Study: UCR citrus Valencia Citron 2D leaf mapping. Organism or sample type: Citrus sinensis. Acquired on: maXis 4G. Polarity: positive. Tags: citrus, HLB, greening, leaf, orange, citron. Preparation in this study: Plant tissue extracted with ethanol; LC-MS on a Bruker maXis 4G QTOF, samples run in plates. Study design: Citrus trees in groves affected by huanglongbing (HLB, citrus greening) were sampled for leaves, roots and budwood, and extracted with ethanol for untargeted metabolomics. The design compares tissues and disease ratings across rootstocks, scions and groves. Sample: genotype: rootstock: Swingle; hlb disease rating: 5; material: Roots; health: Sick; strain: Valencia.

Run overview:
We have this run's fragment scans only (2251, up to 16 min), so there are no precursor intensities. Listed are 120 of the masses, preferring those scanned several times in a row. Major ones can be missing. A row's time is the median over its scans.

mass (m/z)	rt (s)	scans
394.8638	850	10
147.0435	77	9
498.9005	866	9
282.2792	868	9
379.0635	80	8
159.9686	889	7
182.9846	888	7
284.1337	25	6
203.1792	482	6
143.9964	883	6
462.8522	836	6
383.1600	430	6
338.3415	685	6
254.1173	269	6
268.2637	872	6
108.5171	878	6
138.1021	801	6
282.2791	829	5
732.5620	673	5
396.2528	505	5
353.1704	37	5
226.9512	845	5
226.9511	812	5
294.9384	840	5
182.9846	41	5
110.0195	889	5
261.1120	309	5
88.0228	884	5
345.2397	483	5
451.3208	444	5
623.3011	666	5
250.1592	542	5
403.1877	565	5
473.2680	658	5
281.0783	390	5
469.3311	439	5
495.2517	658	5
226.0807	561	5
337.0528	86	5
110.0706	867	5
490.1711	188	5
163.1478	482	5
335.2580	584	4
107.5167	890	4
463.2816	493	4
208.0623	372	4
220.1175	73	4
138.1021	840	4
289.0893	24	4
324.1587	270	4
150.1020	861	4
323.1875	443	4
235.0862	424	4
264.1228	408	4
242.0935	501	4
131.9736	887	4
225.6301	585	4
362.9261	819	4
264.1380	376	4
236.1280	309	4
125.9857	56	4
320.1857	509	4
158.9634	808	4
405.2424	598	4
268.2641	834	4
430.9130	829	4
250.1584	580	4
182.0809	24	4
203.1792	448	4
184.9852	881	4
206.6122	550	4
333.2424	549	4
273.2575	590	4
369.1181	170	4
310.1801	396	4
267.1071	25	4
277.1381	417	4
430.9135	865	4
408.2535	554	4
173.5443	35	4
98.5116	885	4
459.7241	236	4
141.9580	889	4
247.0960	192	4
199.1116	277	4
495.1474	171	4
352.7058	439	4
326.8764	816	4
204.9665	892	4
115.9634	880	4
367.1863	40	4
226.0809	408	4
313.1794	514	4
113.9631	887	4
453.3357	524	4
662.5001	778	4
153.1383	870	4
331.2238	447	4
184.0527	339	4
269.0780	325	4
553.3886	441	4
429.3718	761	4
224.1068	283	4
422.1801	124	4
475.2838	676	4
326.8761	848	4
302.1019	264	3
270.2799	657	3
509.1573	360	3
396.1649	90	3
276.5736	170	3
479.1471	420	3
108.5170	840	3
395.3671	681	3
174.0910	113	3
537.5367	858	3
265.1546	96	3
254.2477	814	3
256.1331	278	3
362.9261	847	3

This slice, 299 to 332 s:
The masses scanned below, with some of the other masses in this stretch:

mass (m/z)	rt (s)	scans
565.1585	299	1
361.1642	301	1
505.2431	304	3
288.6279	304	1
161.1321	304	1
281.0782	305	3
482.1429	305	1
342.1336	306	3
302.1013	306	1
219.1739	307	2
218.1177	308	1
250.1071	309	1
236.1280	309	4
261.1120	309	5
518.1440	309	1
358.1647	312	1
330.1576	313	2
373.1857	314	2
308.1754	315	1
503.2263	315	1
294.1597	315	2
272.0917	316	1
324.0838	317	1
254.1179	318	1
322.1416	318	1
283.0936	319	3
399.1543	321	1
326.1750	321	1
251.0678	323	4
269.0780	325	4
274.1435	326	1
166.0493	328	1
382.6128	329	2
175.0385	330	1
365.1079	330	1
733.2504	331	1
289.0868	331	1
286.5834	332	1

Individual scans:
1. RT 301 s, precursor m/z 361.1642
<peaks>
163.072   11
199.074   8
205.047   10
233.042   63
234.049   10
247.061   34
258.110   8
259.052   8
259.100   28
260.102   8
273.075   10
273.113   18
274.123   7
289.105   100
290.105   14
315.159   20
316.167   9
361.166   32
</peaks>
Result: Fragment formulas: 315.159 C19H23O4+, 289.105 C16H17O5+, 247.061 C13H11O5+, 233.042 C12H9O5+. Ion C20H25O6+, likely [M+H]+ of C20H24O6; structure open.

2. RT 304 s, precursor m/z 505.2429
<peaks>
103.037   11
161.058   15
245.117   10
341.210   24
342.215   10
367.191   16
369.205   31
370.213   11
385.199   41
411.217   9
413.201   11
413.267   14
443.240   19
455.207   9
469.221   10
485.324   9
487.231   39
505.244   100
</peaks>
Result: Fragment formulas: 487.231 C27H35O8+, 385.199 C23H29O5+, 369.205 C23H29O4+, 341.210 C22H29O3+. Ion C27H37O9+, likely [M+H]+ of C27H36O9; structure open.

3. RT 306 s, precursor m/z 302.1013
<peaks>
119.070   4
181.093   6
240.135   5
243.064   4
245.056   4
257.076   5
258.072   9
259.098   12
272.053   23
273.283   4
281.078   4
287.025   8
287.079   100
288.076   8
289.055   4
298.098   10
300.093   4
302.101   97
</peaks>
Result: Fragments: 272.053 C14H10NO5+, 258.072 C14H12NO4+, 243.064 C14H11O4+. Tentative composition C16H16NO5+.

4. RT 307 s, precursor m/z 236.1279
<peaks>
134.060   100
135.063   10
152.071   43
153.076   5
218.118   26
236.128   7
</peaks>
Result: Fragment formulas: 218.118 C13H16NO2+, 152.071 C8H10NO2+, 134.060 C8H8NO+. Ion C13H18NO3+, likely [M+H]+ of C13H17NO3; structure open.
Chance of each structure for C13H17NO3 [M+H]+:
  2-[methyl(pentanoyl)amino]benzoic acid, CCCCC(=O)N(C)c1ccccc1C(=O)O 0.08
  2-[methyl(3-methylbutanoyl)amino]benzoic acid, CC(C)CC(=O)N(C)c1ccccc1C(=O)O 0.07
  other 0.85

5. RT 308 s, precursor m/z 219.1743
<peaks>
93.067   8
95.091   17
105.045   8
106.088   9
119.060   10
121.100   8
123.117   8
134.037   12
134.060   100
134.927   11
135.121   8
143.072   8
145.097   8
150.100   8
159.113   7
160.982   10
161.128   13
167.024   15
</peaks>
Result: Ion formula C15H23O+; adduct and structure open. A better scan would help confirm this. Much of the strong signal is not assigned to this ion.

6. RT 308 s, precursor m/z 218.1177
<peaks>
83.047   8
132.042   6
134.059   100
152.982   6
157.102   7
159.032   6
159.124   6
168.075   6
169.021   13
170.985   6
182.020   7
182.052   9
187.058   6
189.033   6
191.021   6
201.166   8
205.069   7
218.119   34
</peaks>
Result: Comes out with scan 4, and the two masses fit one molecule, C13H17NO3, as [M+H]+ there and [M+H-H2O]+ here. So this ion is probably C13H16NO2+.

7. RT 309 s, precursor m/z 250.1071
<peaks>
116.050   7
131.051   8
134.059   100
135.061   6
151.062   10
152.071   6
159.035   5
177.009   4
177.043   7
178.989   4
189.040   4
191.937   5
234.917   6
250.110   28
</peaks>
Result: Tentative composition C13H16NO4+.

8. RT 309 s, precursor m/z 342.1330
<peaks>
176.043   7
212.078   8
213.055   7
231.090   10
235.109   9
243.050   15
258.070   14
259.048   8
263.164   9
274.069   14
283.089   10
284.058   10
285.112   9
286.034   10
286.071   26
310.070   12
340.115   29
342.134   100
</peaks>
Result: Peaks explained: 286.071 C15H12NO5+, 285.112 C17H17O4+, 274.069 C14H12NO5+. Tentative composition C19H20NO5+.

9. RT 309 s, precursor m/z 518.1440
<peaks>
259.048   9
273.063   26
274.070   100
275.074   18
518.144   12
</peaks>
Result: Ion C28H24NO9+, likely [M+H]+ of C28H23NO9; structure open.
Chance of each structure for C28H23NO9 [M+H]+:
  COc1cc(O)c2c(=O)c3ccc(O)c(OC4c5c(ccc6ccc(=O)oc56)OC(C)(C)C4O)c3[nH]c2c1 0.25
  Cn1c2cc(O)cc(O)c2c(=O)c2ccc(O)c(OC3c4c(ccc5ccc(=O)oc45)OC(C)(C)C3O)c21 (in silico) 0.03
  other 0.72

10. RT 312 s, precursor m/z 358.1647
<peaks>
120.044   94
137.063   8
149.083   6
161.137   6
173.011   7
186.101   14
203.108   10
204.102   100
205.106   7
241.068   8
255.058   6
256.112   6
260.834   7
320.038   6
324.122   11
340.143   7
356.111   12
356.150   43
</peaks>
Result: Peaks explained: 324.122 C19H18NO4+, 256.112 C19H14N+, 204.102 C12H14NO2+, 120.044 C7H6NO+. Tentative composition C20H24NO5+.

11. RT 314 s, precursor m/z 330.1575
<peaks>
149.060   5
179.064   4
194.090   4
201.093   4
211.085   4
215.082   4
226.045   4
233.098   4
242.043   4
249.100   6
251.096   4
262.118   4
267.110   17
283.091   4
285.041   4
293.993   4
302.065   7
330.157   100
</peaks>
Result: Ion formula C19H21N3NaO+; adduct and structure open. This ion alone may not settle the call.

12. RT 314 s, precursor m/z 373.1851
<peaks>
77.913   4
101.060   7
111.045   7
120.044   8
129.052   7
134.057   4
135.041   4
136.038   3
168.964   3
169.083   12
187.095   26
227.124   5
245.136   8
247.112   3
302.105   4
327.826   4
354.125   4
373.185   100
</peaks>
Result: Ion formula C18H29O8+; adduct and structure open. A better scan would help confirm this.

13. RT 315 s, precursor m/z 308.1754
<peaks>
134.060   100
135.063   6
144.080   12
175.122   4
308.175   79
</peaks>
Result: Peaks explained: 144.080 C10H10N+, 134.060 C8H8NO+. [M+H]+ of C19H21N3O, probably Evodiamide, CNc1ccccc1C(=O)N(C)CCc1c[nH]c2ccccc12.
Chance of each structure for C19H21N3O [M+H]+:
  Evodiamide, CNc1ccccc1C(=O)N(C)CCc1c[nH]c2ccccc12 0.74
  other 0.26

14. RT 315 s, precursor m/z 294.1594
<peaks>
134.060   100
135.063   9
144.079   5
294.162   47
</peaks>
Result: Assigned ions: 144.079 C10H10N+, 134.060 C8H8NO+. [M+H]+ of C18H19N3O, probably N-[2-(1H-indol-3-yl)ethyl]-2-(methylamino)benzamide, CNc1ccccc1C(=O)NCCc1c[nH]c2ccccc12. Class: Indoles and derivatives.
Chance of each structure for C18H19N3O [M+H]+:
  N-[2-(1H-indol-3-yl)ethyl]-2-(methylamino)benzamide, CNc1ccccc1C(=O)NCCc1c[nH]c2ccccc12 0.80
  other 0.20

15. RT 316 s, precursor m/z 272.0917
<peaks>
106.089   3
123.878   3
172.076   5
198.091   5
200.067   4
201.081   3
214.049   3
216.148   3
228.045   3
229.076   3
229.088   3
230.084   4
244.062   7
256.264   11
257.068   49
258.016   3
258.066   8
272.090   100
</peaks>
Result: Assigned ions: 198.091 C13H12NO+, 172.076 C11H10NO+. Tentative composition C15H14NO4+.

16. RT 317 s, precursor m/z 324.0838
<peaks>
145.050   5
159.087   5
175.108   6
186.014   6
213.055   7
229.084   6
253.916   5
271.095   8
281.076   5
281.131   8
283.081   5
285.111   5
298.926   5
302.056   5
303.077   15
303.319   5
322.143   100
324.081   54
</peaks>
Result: Ion formula C16H15NNaO5+; adduct and structure open. This ion alone may not settle the call. Much of the strong signal is not assigned to this ion.

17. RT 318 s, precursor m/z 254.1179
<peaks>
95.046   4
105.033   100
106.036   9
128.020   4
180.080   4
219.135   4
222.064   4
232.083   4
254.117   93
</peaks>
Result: Ranked ion formulas (unconfirmed): C16H16NO2+ 0.39.

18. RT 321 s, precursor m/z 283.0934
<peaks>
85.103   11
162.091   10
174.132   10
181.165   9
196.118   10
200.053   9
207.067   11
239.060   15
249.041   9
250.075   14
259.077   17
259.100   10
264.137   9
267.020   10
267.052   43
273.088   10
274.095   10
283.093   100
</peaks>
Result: Ion formula C15H16NaO4+; adduct and structure open. This ion alone may not settle the call.

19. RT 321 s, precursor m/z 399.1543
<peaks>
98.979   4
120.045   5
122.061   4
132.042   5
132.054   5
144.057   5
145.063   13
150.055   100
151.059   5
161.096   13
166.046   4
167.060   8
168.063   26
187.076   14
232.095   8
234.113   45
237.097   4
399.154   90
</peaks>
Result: Ranked ion formulas (unconfirmed): C21H23N2O6+ 0.53. If right, neutral C21H22N2O6, [M+H]+. Under C21H23N2O6+: assigned ions: 232.095 C13H14NO3+, 187.076 C12H11O2+, 168.063 C8H10NO3+, 161.096 C11H13O+, 150.055 C8H8NO2+, 145.063 C10H9O+.

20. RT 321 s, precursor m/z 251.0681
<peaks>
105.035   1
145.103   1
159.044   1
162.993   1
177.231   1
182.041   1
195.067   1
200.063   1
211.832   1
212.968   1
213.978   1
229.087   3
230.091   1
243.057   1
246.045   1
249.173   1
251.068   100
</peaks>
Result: Ion formula C14H12NaO3+; adduct and structure open. This ion alone may not settle the call.

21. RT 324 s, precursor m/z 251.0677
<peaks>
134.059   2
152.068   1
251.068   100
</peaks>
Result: Ion formula C14H12NaO3+; adduct and structure open. This ion alone may not settle the call.

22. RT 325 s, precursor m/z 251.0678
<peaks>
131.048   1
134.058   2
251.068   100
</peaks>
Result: Ion formula C14H12NaO3+; adduct and structure open. This ion alone may not settle the call.

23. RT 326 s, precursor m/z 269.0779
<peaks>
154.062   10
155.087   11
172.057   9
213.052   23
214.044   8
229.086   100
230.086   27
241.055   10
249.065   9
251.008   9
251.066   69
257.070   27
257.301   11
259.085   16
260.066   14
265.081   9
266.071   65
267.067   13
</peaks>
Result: Tentative composition C14H14NaO4+. A better scan would help confirm this.

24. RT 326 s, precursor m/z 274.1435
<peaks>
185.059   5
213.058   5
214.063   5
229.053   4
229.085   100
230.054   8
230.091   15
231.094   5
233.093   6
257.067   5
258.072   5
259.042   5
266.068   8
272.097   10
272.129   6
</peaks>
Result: Ion formula C16H20NO3+; adduct and structure open. A better scan would help confirm this.

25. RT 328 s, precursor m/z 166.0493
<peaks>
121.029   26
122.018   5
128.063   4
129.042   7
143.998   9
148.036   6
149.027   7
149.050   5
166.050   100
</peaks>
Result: Tentative composition C8H8NO3+.

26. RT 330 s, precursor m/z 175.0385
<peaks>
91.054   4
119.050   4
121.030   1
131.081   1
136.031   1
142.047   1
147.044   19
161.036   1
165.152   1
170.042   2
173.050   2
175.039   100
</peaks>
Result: Ion formula C10H7O3+; adduct and structure open. A better scan would help confirm this.

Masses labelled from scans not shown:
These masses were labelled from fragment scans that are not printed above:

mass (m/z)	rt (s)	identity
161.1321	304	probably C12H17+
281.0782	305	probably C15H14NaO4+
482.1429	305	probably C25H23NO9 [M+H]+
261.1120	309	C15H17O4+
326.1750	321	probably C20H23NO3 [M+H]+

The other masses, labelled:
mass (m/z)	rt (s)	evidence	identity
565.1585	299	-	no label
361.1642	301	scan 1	probably C20H24O6 [M+H]+
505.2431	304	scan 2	probably C27H36O9 [M+H]+
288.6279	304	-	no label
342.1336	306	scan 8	tentatively C19H20NO5+
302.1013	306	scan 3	tentatively C16H16NO5+
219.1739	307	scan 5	probably C15H23O+ (the spectrum may be mixed)
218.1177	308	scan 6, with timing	probably [M+H-H2O]+ of the molecule that gives 236.1280 (C13H17NO3)
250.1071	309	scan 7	tentatively C13H16NO4+
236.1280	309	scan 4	probably C13H17NO3 [M+H]+
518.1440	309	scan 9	probably C28H23NO9 [M+H]+
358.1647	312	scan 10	tentatively C20H24NO5+
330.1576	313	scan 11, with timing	probably [M+Na]+ of the molecule that gives 308.1754 (likely Evodiamide)
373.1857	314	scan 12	probably C18H29O8+
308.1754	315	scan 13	likely Evodiamide, C19H21N3O [M+H]+
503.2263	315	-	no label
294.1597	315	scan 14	likely N-[2-(1H-indol-3-yl)ethyl]-2-(methylamino)benzamide, C18H19N3O [M+H]+
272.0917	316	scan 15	tentatively C15H14NO4+
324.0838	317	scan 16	probably C16H15NNaO5+ (the spectrum may be mixed)
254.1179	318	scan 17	no label
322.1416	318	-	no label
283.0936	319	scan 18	probably C15H16NaO4+
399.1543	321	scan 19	no label
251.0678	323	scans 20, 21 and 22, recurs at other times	probably C14H12NaO3+ (perhaps background, or a peak's tail)
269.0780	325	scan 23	tentatively C14H14NaO4+
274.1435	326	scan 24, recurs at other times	probably C16H20NO3+ (perhaps background, or a peak's tail)
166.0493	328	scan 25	tentatively C8H8NO3+
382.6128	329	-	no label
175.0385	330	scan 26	probably C10H7O3+
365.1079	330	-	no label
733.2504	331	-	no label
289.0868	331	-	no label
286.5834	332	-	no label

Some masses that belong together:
- At 309 s, 2 masses probably come from one molecule, C13H17NO3: 236.1280 [M+H]+ and 218.1177 [M+H-H2O]+.
- At 315 s, 2 masses probably come from one molecule, likely Evodiamide (C19H21N3O): 308.1754 [M+H]+ and 330.1576 [M+Na]+.